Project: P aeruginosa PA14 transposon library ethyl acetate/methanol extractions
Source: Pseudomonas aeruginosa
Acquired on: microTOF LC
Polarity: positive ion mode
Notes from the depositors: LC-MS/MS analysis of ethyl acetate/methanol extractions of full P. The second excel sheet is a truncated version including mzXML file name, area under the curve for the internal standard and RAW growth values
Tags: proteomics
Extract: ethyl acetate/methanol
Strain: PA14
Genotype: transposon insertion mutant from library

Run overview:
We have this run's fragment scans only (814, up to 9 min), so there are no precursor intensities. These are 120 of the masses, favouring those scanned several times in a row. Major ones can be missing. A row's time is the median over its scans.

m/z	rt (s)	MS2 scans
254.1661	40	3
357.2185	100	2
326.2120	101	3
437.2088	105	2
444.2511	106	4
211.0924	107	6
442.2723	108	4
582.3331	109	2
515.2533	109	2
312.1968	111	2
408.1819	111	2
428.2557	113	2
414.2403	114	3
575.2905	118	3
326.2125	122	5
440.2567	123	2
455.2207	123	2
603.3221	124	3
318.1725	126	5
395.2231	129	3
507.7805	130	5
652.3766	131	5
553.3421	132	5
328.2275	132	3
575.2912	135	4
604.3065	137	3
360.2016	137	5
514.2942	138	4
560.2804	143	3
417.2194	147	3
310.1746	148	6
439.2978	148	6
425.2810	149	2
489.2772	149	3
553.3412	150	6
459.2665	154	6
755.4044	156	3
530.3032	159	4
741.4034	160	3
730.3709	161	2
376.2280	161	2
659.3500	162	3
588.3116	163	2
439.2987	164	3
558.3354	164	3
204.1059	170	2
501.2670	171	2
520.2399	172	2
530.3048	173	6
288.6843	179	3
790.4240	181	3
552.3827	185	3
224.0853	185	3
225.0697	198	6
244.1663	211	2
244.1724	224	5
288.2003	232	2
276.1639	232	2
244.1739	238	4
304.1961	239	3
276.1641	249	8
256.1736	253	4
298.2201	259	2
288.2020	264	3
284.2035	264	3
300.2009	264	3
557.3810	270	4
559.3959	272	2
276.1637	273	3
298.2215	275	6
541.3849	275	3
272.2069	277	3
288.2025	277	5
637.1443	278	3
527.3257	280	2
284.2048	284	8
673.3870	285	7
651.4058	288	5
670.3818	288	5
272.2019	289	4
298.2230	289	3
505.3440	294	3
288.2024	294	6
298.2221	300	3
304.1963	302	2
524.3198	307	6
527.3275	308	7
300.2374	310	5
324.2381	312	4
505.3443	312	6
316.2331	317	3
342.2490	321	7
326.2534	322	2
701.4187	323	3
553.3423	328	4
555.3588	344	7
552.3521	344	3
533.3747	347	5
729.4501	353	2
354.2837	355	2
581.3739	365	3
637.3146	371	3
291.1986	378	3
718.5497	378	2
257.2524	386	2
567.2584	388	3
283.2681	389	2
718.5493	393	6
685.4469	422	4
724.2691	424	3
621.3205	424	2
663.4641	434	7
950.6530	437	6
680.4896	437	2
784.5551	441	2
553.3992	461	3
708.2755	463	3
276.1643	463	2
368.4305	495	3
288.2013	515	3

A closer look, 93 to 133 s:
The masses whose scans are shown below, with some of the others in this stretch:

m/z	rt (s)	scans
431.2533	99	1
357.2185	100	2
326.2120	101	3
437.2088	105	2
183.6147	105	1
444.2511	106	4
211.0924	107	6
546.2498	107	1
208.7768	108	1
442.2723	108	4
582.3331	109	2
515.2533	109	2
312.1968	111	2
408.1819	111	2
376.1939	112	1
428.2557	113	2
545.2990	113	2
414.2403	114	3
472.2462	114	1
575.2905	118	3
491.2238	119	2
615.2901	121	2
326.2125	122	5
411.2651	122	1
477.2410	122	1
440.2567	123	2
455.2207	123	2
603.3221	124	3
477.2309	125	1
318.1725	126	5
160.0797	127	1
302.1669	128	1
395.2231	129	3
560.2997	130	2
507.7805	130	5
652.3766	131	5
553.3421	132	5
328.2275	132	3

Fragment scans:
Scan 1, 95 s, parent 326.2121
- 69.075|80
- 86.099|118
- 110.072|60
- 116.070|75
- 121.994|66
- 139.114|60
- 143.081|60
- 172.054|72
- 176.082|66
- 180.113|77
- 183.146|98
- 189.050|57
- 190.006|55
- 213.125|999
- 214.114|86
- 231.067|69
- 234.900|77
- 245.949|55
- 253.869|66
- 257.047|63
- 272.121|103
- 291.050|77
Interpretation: Likely formula C16H27N3O4 ([M+H]+, ion C16H28N3O4+). This scan alone may not settle the call.
Ranked candidates for C16H27N3O4 [M+H]+:
22% Ile-Pro-Pro, CCC(C)C(N)C(=O)N1CCCC1C(=O)N1CCCC1C(=O)O
21% Leu-Pro-Pro, CC(C)CC(N)C(=O)N1CCCC1C(=O)N1CCCC1C(=O)O
3% Pro-Ile-Pro, CCC(C)C(NC(=O)C1CCCN1)C(=O)N1CCCC1C(=O)O
54% not listed
Peak formulas, by exact mass:
180.113: C9H14N3O+ (loss of C7H14O3)
176.082: C9H10N3O+
143.081: C6H11N2O2+ (loss of C10H17NO2)
116.070: C5H10NO2+
110.072: C5H8N3+

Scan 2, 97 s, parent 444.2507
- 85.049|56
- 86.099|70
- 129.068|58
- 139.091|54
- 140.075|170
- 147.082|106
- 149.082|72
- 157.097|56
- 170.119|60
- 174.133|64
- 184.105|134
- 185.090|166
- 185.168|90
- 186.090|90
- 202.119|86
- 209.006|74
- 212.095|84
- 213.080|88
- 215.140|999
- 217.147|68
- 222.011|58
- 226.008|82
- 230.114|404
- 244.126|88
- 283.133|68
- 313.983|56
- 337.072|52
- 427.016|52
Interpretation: Likely formula C19H33N5O7 ([M+H]+, ion C19H34N5O7+). This scan alone may not settle the call.
Ranked candidates for C19H33N5O7 [M+H]+:
11% CC(C)C(NC(=O)C1CCCN1C(=O)C(NC(=O)C(N)CCC(N)=O)C(C)O)C(=O)O (in silico)
89% not listed
Peak formulas, by exact mass:
244.126: C5H18N5O6+
230.114: C9H16N3O4+
226.008: C7H4N3O6+
215.140: C10H19N2O3+
202.119: C8H16N3O3+
186.090: C12H12NO+
174.133: C6H16N5O+
170.119: C9H16NO2+
157.097: C7H13N2O2+
147.082: C10H11O+

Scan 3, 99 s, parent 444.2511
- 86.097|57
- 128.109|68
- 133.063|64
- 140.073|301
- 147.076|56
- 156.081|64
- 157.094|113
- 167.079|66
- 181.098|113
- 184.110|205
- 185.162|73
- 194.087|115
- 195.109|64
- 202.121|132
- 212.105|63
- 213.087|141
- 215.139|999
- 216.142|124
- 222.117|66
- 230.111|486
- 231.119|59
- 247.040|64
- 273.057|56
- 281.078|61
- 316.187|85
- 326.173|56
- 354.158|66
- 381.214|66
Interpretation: Likely formula C19H33N5O7 ([M+H]+, ion C19H34N5O7+).
Ranked candidates for C19H33N5O7 [M+H]+:
14% CC(C)C(NC(=O)C1CCCN1C(=O)C(NC(=O)C(N)CCC(N)=O)C(C)O)C(=O)O (in silico)
3% CC(C)C(NC(=O)C1CCCN1C(=O)C(CCC(N)=O)NC(=O)C(N)C(C)O)C(=O)O (in silico)
83% not listed
Peak formulas, by exact mass:
381.214: C18H29N4O5+ (loss of CH5NO2)
354.158: C17H24NO7+ (loss of C2H10N4)
326.173: C15H24N3O5+ (loss of C4H10N2O2)
316.187: C14H26N3O5+ (loss of C5H8N2O2)
215.139: C10H19N2O3+
213.087: C9H13N2O4+
202.121: C13H16NO+
195.109: C5H15N4O4+
181.098: C9H13N2O2+
156.081: C11H10N+
147.076: C5H11N2O3+
86.097: C5H12N+

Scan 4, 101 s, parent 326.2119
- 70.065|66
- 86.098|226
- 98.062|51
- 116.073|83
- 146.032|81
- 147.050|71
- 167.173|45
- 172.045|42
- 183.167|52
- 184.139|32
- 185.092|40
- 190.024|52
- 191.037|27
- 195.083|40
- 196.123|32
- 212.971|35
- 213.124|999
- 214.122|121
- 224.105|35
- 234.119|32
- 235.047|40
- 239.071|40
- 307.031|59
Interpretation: Likely formula C16H27N3O4 ([M+H]+, ion C16H28N3O4+). This scan alone may not settle the call.
Ranked candidates for C16H27N3O4 [M+H]+:
22% Ile-Pro-Pro, CCC(C)C(N)C(=O)N1CCCC1C(=O)N1CCCC1C(=O)O
21% Leu-Pro-Pro, CC(C)CC(N)C(=O)N1CCCC1C(=O)N1CCCC1C(=O)O
3% Pro-Ile-Pro, CCC(C)C(NC(=O)C1CCCN1)C(=O)N1CCCC1C(=O)O
54% not listed
Peak formulas, by exact mass:
214.122: C14H16NO+
213.124: C10H17N2O3+ (loss of C6H11NO)
185.092: C8H13N2O3+ (loss of C8H15NO)
98.062: C5H8NO+
86.098: C5H12N+
70.065: C4H8N+

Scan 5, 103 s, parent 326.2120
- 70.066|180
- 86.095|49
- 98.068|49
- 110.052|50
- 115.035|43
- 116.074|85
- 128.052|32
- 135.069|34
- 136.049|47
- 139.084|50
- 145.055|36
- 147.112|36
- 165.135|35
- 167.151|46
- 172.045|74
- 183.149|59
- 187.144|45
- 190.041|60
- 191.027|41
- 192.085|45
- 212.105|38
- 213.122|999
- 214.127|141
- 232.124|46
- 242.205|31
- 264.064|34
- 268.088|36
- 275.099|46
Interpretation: Likely formula C16H27N3O4 ([M+H]+, ion C16H28N3O4+). This scan alone may not settle the call.
Ranked candidates for C16H27N3O4 [M+H]+:
22% Ile-Pro-Pro, CCC(C)C(N)C(=O)N1CCCC1C(=O)N1CCCC1C(=O)O
21% Leu-Pro-Pro, CC(C)CC(N)C(=O)N1CCCC1C(=O)N1CCCC1C(=O)O
3% Pro-Ile-Pro, CCC(C)C(NC(=O)C1CCCN1)C(=O)N1CCCC1C(=O)O
54% not listed
Peak formulas, by exact mass:
213.122: C10H17N2O3+ (loss of C6H11NO)
187.144: C9H19N2O2+ (loss of C7H9NO2)
183.149: C10H19N2O+ (loss of C6H9NO3)
136.049: C6H6N3O+ (loss of C10H22O3)
86.095: C5H12N+
70.066: C4H8N+

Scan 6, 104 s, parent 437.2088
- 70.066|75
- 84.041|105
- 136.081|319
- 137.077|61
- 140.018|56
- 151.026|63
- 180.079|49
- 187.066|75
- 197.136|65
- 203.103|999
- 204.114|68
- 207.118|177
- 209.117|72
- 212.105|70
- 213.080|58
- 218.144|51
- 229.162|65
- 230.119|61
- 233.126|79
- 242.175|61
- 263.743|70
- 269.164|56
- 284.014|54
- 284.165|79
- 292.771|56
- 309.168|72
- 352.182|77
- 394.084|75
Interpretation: Ion formula probably C20H29N4O7+. This scan alone may not settle the call.
Ranked candidates for C20H28N4O7 [M+H]+:
6% CC(NC(=O)C(N)Cc1ccc(O)cc1)C(=O)N1CCCC1C(=O)NC(CO)C(=O)O (in silico)
4% CC(N)C(=O)NC(Cc1ccc(O)cc1)C(=O)N1CCCC1C(=O)NC(CO)C(=O)O (in silico)
90% not listed
Peak formulas, by exact mass:
284.165: C18H22NO2+ (loss of C2H7N3O5)
242.175: C13H24NO3+ (loss of C7H5N3O4)
230.119: C14H16NO2+
213.080: C4H13N4O6+
209.117: C12H17O3+
207.118: C16H15+
203.103: C8H15N2O4+
180.079: C13H10N+
140.018: C2H6NO6+
70.066: C4H8N+

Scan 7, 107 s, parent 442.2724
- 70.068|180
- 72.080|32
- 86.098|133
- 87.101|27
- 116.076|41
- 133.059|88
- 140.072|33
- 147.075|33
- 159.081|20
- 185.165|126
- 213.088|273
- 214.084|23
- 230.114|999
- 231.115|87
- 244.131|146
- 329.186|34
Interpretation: Likely formula C20H35N5O6 ([M+H]+, ion C20H36N5O6+).
Ranked candidates for C20H35N5O6 [M+H]+:
6% CCC(C)C(N)C(=O)NC(C(=O)N1CCCC1C(=O)NC(CC(N)=O)C(=O)O)C(C)C (in silico)
4% CC(C)CC(N)C(=O)NC(C(=O)N1CCCC1C(=O)NC(CC(N)=O)C(=O)O)C(C)C (in silico)
90% not listed
Peak formulas, by exact mass:
244.131: C10H18N3O4+ (loss of C10H18N2O2)
230.114: C9H16N3O4+
213.088: C9H13N2O4+
185.165: C10H21N2O+
86.098: C5H12N+

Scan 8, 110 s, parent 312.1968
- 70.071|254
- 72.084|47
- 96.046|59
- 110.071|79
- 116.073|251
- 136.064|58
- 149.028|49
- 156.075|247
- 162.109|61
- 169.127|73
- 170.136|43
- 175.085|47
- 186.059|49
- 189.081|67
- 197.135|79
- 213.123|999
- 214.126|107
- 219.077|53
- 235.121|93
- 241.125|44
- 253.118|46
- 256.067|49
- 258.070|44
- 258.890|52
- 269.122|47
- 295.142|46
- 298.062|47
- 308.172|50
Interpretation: Ion formula probably C20H26NO2+. This scan alone may not settle the call. Some main peaks are unassigned, so the spectrum may be mixed.

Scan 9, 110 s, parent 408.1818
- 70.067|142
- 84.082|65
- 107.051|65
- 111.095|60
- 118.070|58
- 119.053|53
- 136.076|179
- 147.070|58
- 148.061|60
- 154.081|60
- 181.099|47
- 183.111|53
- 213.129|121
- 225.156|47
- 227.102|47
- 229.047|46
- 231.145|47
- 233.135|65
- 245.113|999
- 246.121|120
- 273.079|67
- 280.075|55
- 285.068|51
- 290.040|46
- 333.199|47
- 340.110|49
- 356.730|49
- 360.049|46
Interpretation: Tentatively Tyr-Pro-Glu, NC(Cc1ccc(O)cc1)C(=O)N1CCCC1C(=O)NC(CCC(=O)O)C(=O)O or a related isomer (C19H25N3O7, [M+H]+). This scan alone may not settle the call.
Peak formulas, by exact mass:
340.110: C14H18N3O7+ (loss of C5H8)
245.113: C10H17N2O5+ (loss of C9H9NO2)
229.047: C8H9N2O6+ (loss of C11H17NO)
227.102: C10H15N2O4+ (loss of C9H11NO3)
213.129: C15H17O+ (loss of C4H9N3O6)
183.111: C9H15N2O2+
181.099: C9H13N2O2+
154.081: C3H12N3O4+
148.061: C5H10NO4+
136.076: C8H10NO+
107.051: C7H7O+
84.082: C5H10N+

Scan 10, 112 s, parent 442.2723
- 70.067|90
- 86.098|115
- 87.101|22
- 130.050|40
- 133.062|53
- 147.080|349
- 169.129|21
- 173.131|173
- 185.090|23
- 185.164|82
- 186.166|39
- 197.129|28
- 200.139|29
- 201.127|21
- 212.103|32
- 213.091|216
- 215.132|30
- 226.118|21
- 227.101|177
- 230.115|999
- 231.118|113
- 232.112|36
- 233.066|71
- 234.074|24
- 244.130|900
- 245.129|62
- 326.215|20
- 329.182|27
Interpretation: Likely formula C20H35N5O6 ([M+H]+, ion C20H36N5O6+).
Ranked candidates for C20H35N5O6 [M+H]+:
6% CCC(C)C(N)C(=O)NC(C(=O)N1CCCC1C(=O)NC(CC(N)=O)C(=O)O)C(C)C (in silico)
4% CC(C)CC(N)C(=O)NC(C(=O)N1CCCC1C(=O)NC(CC(N)=O)C(=O)O)C(C)C (in silico)
90% not listed
Peak formulas, by exact mass:
244.130: C10H18N3O4+ (loss of C10H18N2O2)
233.066: C10H9N4O3+
213.091: C14H13O2+
185.164: C10H21N2O+
173.131: C13H17+
147.080: C10H11O+
133.062: C4H9N2O3+
130.050: C5H8NO3+
86.098: C5H12N+

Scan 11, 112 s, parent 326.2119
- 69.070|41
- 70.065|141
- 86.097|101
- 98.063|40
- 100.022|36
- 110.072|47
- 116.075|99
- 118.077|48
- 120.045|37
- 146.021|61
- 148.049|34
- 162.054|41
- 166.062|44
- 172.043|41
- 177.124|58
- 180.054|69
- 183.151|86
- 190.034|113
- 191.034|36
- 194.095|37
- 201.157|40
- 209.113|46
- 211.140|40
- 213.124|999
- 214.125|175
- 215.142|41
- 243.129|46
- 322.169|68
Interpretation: Ion formula probably C16H28N3O4+. This scan alone may not settle the call.
Ranked candidates for C16H27N3O4 [M+H]+:
24% Ile-Pro-Pro, CCC(C)C(N)C(=O)N1CCCC1C(=O)N1CCCC1C(=O)O
23% Leu-Pro-Pro, CC(C)CC(N)C(=O)N1CCCC1C(=O)N1CCCC1C(=O)O
53% not listed
Peak formulas, by exact mass:
215.142: C15H19O+
214.125: C14H16NO+
213.124: C10H17N2O3+ (loss of C6H11NO)
183.151: C10H19N2O+ (loss of C6H9NO3)
177.124: C7H17N2O3+ (loss of C9H11NO)
166.062: C7H8N3O2+ (loss of C9H20O2)
162.054: C9H8NO2+
146.021: C3H4N3O4+ (loss of C13H24)
86.097: C5H12N+
70.065: C4H8N+
69.070: C5H9+

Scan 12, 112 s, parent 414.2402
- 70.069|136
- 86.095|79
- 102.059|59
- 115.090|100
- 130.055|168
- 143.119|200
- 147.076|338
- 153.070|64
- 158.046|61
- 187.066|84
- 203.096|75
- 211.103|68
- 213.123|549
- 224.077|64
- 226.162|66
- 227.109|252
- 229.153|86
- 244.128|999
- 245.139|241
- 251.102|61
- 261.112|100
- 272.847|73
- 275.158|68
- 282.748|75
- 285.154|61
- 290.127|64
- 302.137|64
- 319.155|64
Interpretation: Ion formula probably C18H32N5O6+. This scan alone may not settle the call.
Peak formulas, by exact mass:
285.154: C12H21N4O4+ (loss of C6H11NO2)
275.158: C12H23N2O5+ (loss of C6H9N3O)
261.112: C15H17O4+
251.102: C12H15N2O4+ (loss of C6H17N3O2)
245.139: C12H21O5+ (loss of C6H11N5O)
244.128: C10H18N3O4+ (loss of C8H14N2O2)
229.153: C11H21N2O3+ (loss of C7H11N3O3)
227.109: C15H15O2+
224.077: C8H10N5O3+ (loss of C10H22O3)
213.123: C10H17N2O3+
211.103: C5H15N4O5+
153.070: C12H9+
147.076: C5H11N2O3+
143.119: C7H15N2O+
86.095: C5H12N+

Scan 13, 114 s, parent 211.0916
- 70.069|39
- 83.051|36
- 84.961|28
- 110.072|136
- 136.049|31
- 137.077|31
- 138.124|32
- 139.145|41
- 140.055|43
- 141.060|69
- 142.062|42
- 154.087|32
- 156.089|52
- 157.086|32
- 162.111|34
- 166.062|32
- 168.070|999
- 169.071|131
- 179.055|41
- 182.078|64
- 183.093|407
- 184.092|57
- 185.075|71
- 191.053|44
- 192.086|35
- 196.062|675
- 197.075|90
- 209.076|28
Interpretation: Ion formula probably C10H15N2OS+. Another ion of the same compound would help confirm this.

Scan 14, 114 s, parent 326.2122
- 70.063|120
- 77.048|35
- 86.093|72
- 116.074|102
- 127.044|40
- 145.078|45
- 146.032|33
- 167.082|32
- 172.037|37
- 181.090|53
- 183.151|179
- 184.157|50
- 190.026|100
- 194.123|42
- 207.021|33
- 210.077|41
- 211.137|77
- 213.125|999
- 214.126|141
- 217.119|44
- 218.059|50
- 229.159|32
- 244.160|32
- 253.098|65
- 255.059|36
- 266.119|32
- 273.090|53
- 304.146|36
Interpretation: Ion formula probably C21H28NO2+. This scan alone may not settle the call.
Peak formulas, by exact mass:
213.125: C15H17O+ (loss of C6H11NO)
70.063: C4H8N+

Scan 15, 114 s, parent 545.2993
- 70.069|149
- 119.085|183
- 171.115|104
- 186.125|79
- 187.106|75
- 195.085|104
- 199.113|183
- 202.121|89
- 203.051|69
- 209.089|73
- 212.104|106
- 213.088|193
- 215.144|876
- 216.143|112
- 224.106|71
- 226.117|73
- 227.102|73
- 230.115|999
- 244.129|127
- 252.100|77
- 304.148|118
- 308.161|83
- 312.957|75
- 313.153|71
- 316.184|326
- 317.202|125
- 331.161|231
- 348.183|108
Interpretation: Ion formula probably C23H41N6O9+. This scan alone may not settle the call.
Ranked candidates for C23H40N6O9 [M+H]+:
12% CC(C)C(NC(=O)C1CCCN1C(=O)C(NC(=O)C(CCC(N)=O)NC(=O)C(N)C(C)O)C(C)O)C(=O)O (in silico)
88% not listed
Peak formulas, by exact mass:
244.129: C10H18N3O4+
224.106: C15H14NO+
216.143: C8H18N5O2+
215.144: C15H19O+
212.104: C9H14N3O3+
171.115: C13H15+
119.085: C9H11+

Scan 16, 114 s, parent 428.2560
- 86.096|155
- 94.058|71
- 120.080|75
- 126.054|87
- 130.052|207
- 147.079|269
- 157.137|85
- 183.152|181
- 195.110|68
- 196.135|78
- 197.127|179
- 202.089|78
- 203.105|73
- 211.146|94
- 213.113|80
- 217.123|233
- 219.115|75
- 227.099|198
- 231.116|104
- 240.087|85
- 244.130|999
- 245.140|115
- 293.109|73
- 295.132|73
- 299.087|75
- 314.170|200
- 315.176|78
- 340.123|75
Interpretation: Likely formula C19H33N5O6 ([M+H]+, ion C19H34N5O6+). This scan alone may not settle the call.
Ranked candidates for C19H33N5O6 [M+H]+:
9% CCC(C)C(NC(=O)C(C)N)C(=O)N1CCCC1C(=O)NC(CCC(N)=O)C(=O)O (in silico)
6% CC(C)CC(NC(=O)C(C)N)C(=O)N1CCCC1C(=O)NC(CCC(N)=O)C(=O)O (in silico)
85% not listed
Peak formulas, by exact mass:
314.170: C14H24N3O5+ (loss of C5H10N2O)
245.140: C12H21O5+ (loss of C7H13N5O)
244.130: C10H18N3O4+ (loss of C9H16N2O2)
240.087: C11H14NO5+ (loss of C8H20N4O)
227.099: C5H15N4O6+
217.123: C14H17O2+
196.135: C11H18NO2+
195.110: C5H15N4O4+
126.054: C6H8NO2+
120.080: C8H10N+
86.096: C5H12N+

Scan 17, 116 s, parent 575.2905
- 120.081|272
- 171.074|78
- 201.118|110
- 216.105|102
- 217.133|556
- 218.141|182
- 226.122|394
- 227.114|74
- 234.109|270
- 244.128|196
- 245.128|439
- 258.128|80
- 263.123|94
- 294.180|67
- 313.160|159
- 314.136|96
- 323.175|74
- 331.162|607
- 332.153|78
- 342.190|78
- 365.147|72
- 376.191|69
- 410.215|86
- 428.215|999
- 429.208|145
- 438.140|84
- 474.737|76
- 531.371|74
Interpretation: Tentatively NC(=O)CCC(NC(=O)C1CCCN1C(=O)C1CCCN1C(=O)C(N)Cc1ccccc1)C(=O)NC(CO)C(=O)O or a related isomer (C27H38N6O8, [M+H]+). This scan alone may not settle the call.
Peak formulas, by exact mass:
376.191: C24H26NO3+ (loss of C3H13N5O5)
323.175: C20H23N2O2+
245.128: C14H17N2O2+
244.128: C10H18N3O4+
234.109: C8H16N3O5+
226.122: C15H16NO+
217.133: C13H17N2O+
120.081: C8H10N+

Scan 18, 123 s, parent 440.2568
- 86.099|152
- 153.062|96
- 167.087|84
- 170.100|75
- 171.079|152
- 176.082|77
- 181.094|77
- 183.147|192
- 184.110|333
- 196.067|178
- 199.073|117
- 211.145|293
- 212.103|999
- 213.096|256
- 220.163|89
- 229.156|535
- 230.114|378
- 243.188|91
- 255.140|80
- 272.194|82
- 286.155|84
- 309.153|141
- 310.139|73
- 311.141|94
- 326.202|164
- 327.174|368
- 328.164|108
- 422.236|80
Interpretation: Ion formula probably C25H34N3O4+. May be an in-source fragment.
Peak formulas, by exact mass:
328.164: C18H22N3O3+ (loss of C7H12O)
327.174: C24H23O+
286.155: C16H20N3O2+ (loss of C9H14O2)
272.194: C13H26N3O3+ (loss of C12H8O)
255.140: C17H19O2+ (loss of C8H15N3O2)
243.188: C16H23N2+ (loss of C9H11NO4)
230.114: C9H16N3O4+
212.103: C9H14N3O3+
211.145: C11H19N2O2+
176.082: C9H10N3O+
171.079: C12H11O+
167.087: C13H11+

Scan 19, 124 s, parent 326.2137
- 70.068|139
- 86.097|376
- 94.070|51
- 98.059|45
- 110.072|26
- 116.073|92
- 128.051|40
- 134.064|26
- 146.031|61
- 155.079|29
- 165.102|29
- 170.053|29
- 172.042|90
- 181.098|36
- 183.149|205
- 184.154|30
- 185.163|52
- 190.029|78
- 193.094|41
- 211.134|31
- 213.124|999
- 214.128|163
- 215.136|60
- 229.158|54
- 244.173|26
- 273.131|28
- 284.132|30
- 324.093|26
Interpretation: Ion formula probably C21H28NO2+. This scan alone may not settle the call. Some main peaks are unassigned, so the spectrum may be mixed.

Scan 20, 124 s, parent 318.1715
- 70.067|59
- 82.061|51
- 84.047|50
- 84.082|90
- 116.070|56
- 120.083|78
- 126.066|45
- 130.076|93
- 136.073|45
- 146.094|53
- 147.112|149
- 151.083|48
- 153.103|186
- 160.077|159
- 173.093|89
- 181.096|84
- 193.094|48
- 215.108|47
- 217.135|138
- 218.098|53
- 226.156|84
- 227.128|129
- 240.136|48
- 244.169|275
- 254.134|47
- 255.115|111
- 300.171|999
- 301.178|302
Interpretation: Ion formula probably C18H24NO4+. This scan alone may not settle the call. Some main peaks are unassigned, so the spectrum may be mixed.

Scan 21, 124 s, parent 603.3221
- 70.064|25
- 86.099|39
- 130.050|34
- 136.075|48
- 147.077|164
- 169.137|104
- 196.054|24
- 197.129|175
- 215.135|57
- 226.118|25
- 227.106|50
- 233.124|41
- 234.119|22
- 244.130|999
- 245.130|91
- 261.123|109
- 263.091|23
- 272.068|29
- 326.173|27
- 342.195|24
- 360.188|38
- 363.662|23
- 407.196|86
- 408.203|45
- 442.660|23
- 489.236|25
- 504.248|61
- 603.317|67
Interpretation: [M+H]+ of C29H42N6O8; probably CC(C)C(N)C(=O)N1CCCC1C(=O)NC(Cc1ccc(O)cc1)C(=O)N1CCCC1C(=O)NC(CCC(N)=O)C(=O)O or a near isomer. Class: Polypeptides. This scan alone may not settle the call.
Peak formulas, by exact mass:
603.317: C29H43N6O8+ precursor
504.248: C24H34N5O7+ (loss of C5H9NO)
261.123: C14H17N2O3+
244.130: C10H18N3O4+
233.124: C8H17N4O4+
197.129: C10H17N2O2+
147.077: C5H11N2O3+
136.075: C8H10NO+

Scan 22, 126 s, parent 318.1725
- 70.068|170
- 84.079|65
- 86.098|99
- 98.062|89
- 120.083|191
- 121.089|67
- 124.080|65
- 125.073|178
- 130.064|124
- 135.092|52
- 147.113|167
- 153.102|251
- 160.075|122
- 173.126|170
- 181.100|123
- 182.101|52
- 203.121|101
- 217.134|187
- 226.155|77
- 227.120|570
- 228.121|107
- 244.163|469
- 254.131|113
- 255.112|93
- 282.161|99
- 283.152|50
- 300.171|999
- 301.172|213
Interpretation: Ion formula probably C18H24NO4+. This scan alone may not settle the call. Some main peaks are unassigned, so the spectrum may be mixed.

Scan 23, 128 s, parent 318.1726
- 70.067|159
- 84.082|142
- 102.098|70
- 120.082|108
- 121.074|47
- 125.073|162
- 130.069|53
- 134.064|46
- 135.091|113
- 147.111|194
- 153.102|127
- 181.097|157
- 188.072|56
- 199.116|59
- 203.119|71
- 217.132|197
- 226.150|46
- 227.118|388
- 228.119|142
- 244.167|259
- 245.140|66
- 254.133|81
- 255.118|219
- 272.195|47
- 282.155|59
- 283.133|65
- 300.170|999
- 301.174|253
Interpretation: Ion formula probably C18H24NO4+. This scan alone may not settle the call. Some main peaks are unassigned, so the spectrum may be mixed.

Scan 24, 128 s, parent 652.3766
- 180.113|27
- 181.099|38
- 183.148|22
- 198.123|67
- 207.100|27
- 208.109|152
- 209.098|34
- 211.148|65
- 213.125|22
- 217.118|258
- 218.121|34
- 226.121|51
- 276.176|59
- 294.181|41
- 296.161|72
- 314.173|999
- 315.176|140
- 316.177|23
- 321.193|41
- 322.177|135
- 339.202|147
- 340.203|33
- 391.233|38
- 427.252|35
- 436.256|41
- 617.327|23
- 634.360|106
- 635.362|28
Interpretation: Likely formula C30H49N7O9 ([M+H]+, ion C30H50N7O9+). Class: Polypeptides.
Ranked candidates for C30H49N7O9 [M+H]+:
13% CC(C)CC(NC(=O)C1CCCN1C(=O)C(N)CCC(N)=O)C(=O)N1CCCC1C(=O)N1CCCC1C(=O)NC(C(=O)O)C(C)O (in silico)
87% not listed
Peak formulas, by exact mass:
634.360: C30H48N7O8+ (loss of H2O)
294.181: C15H24N3O3+
226.121: C15H16NO+
211.148: C16H19+
208.109: C10H14N3O2+
198.123: C9H16N3O2+

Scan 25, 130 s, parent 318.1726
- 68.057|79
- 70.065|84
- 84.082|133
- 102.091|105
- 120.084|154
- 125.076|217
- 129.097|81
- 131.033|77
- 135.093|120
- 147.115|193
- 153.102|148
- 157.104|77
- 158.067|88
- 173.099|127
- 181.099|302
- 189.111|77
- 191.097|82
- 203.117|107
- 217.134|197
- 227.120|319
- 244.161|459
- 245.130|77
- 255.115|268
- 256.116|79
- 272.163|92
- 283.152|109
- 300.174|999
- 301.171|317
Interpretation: Ion formula probably C18H24NO4+. This scan alone may not settle the call. Some main peaks are unassigned, so the spectrum may be mixed.

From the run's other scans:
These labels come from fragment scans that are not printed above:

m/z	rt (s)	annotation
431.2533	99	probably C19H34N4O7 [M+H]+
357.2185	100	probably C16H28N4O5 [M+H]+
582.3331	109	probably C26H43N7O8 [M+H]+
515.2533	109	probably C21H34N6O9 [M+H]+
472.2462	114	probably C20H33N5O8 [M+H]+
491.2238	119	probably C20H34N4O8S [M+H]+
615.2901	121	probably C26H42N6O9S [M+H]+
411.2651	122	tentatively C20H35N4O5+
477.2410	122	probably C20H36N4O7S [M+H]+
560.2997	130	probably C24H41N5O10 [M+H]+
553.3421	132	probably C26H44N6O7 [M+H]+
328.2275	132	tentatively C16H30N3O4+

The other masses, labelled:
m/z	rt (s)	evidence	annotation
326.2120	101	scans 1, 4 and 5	probably C16H27N3O4 [M+H]+
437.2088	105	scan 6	tentatively C20H29N4O7+
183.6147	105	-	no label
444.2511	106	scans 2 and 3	probably C19H33N5O7 [M+H]+
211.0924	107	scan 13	tentatively C10H15N2OS+
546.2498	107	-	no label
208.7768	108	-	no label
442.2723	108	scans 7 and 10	probably C20H35N5O6 [M+H]+
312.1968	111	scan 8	tentatively C20H26NO2+ (the spectrum may be mixed)
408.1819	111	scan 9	tentatively Tyr-Pro-Glu or an isomer, C19H25N3O7 [M+H]+
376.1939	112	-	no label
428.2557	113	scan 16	probably C19H33N5O6 [M+H]+
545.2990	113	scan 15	tentatively C23H41N6O9+
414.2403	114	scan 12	tentatively C18H32N5O6+
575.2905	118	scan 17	tentatively NC(=O)CCC(NC(=O)C1CCCN1C(=O)C1CCCN1C(=O)C(N)Cc1ccccc1)C(=O)NC(CO)C(=O)O or an isomer, C27H38N6O8 [M+H]+
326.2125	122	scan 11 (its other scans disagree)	tentatively C16H28N3O4+
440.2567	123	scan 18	tentatively C25H34N3O4+
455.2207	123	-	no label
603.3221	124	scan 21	likely CC(C)C(N)C(=O)N1CCCC1C(=O)NC(Cc1ccc(O)cc1)C(=O)N1CCCC1C(=O)NC(CCC(N)=O)C(=O)O or an isomer, C29H42N6O8 [M+H]+
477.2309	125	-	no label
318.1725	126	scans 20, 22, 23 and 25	tentatively C18H24NO4+ (the spectrum may be mixed)
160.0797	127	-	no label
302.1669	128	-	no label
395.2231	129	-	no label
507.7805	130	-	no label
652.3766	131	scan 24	probably C30H49N7O9 [M+H]+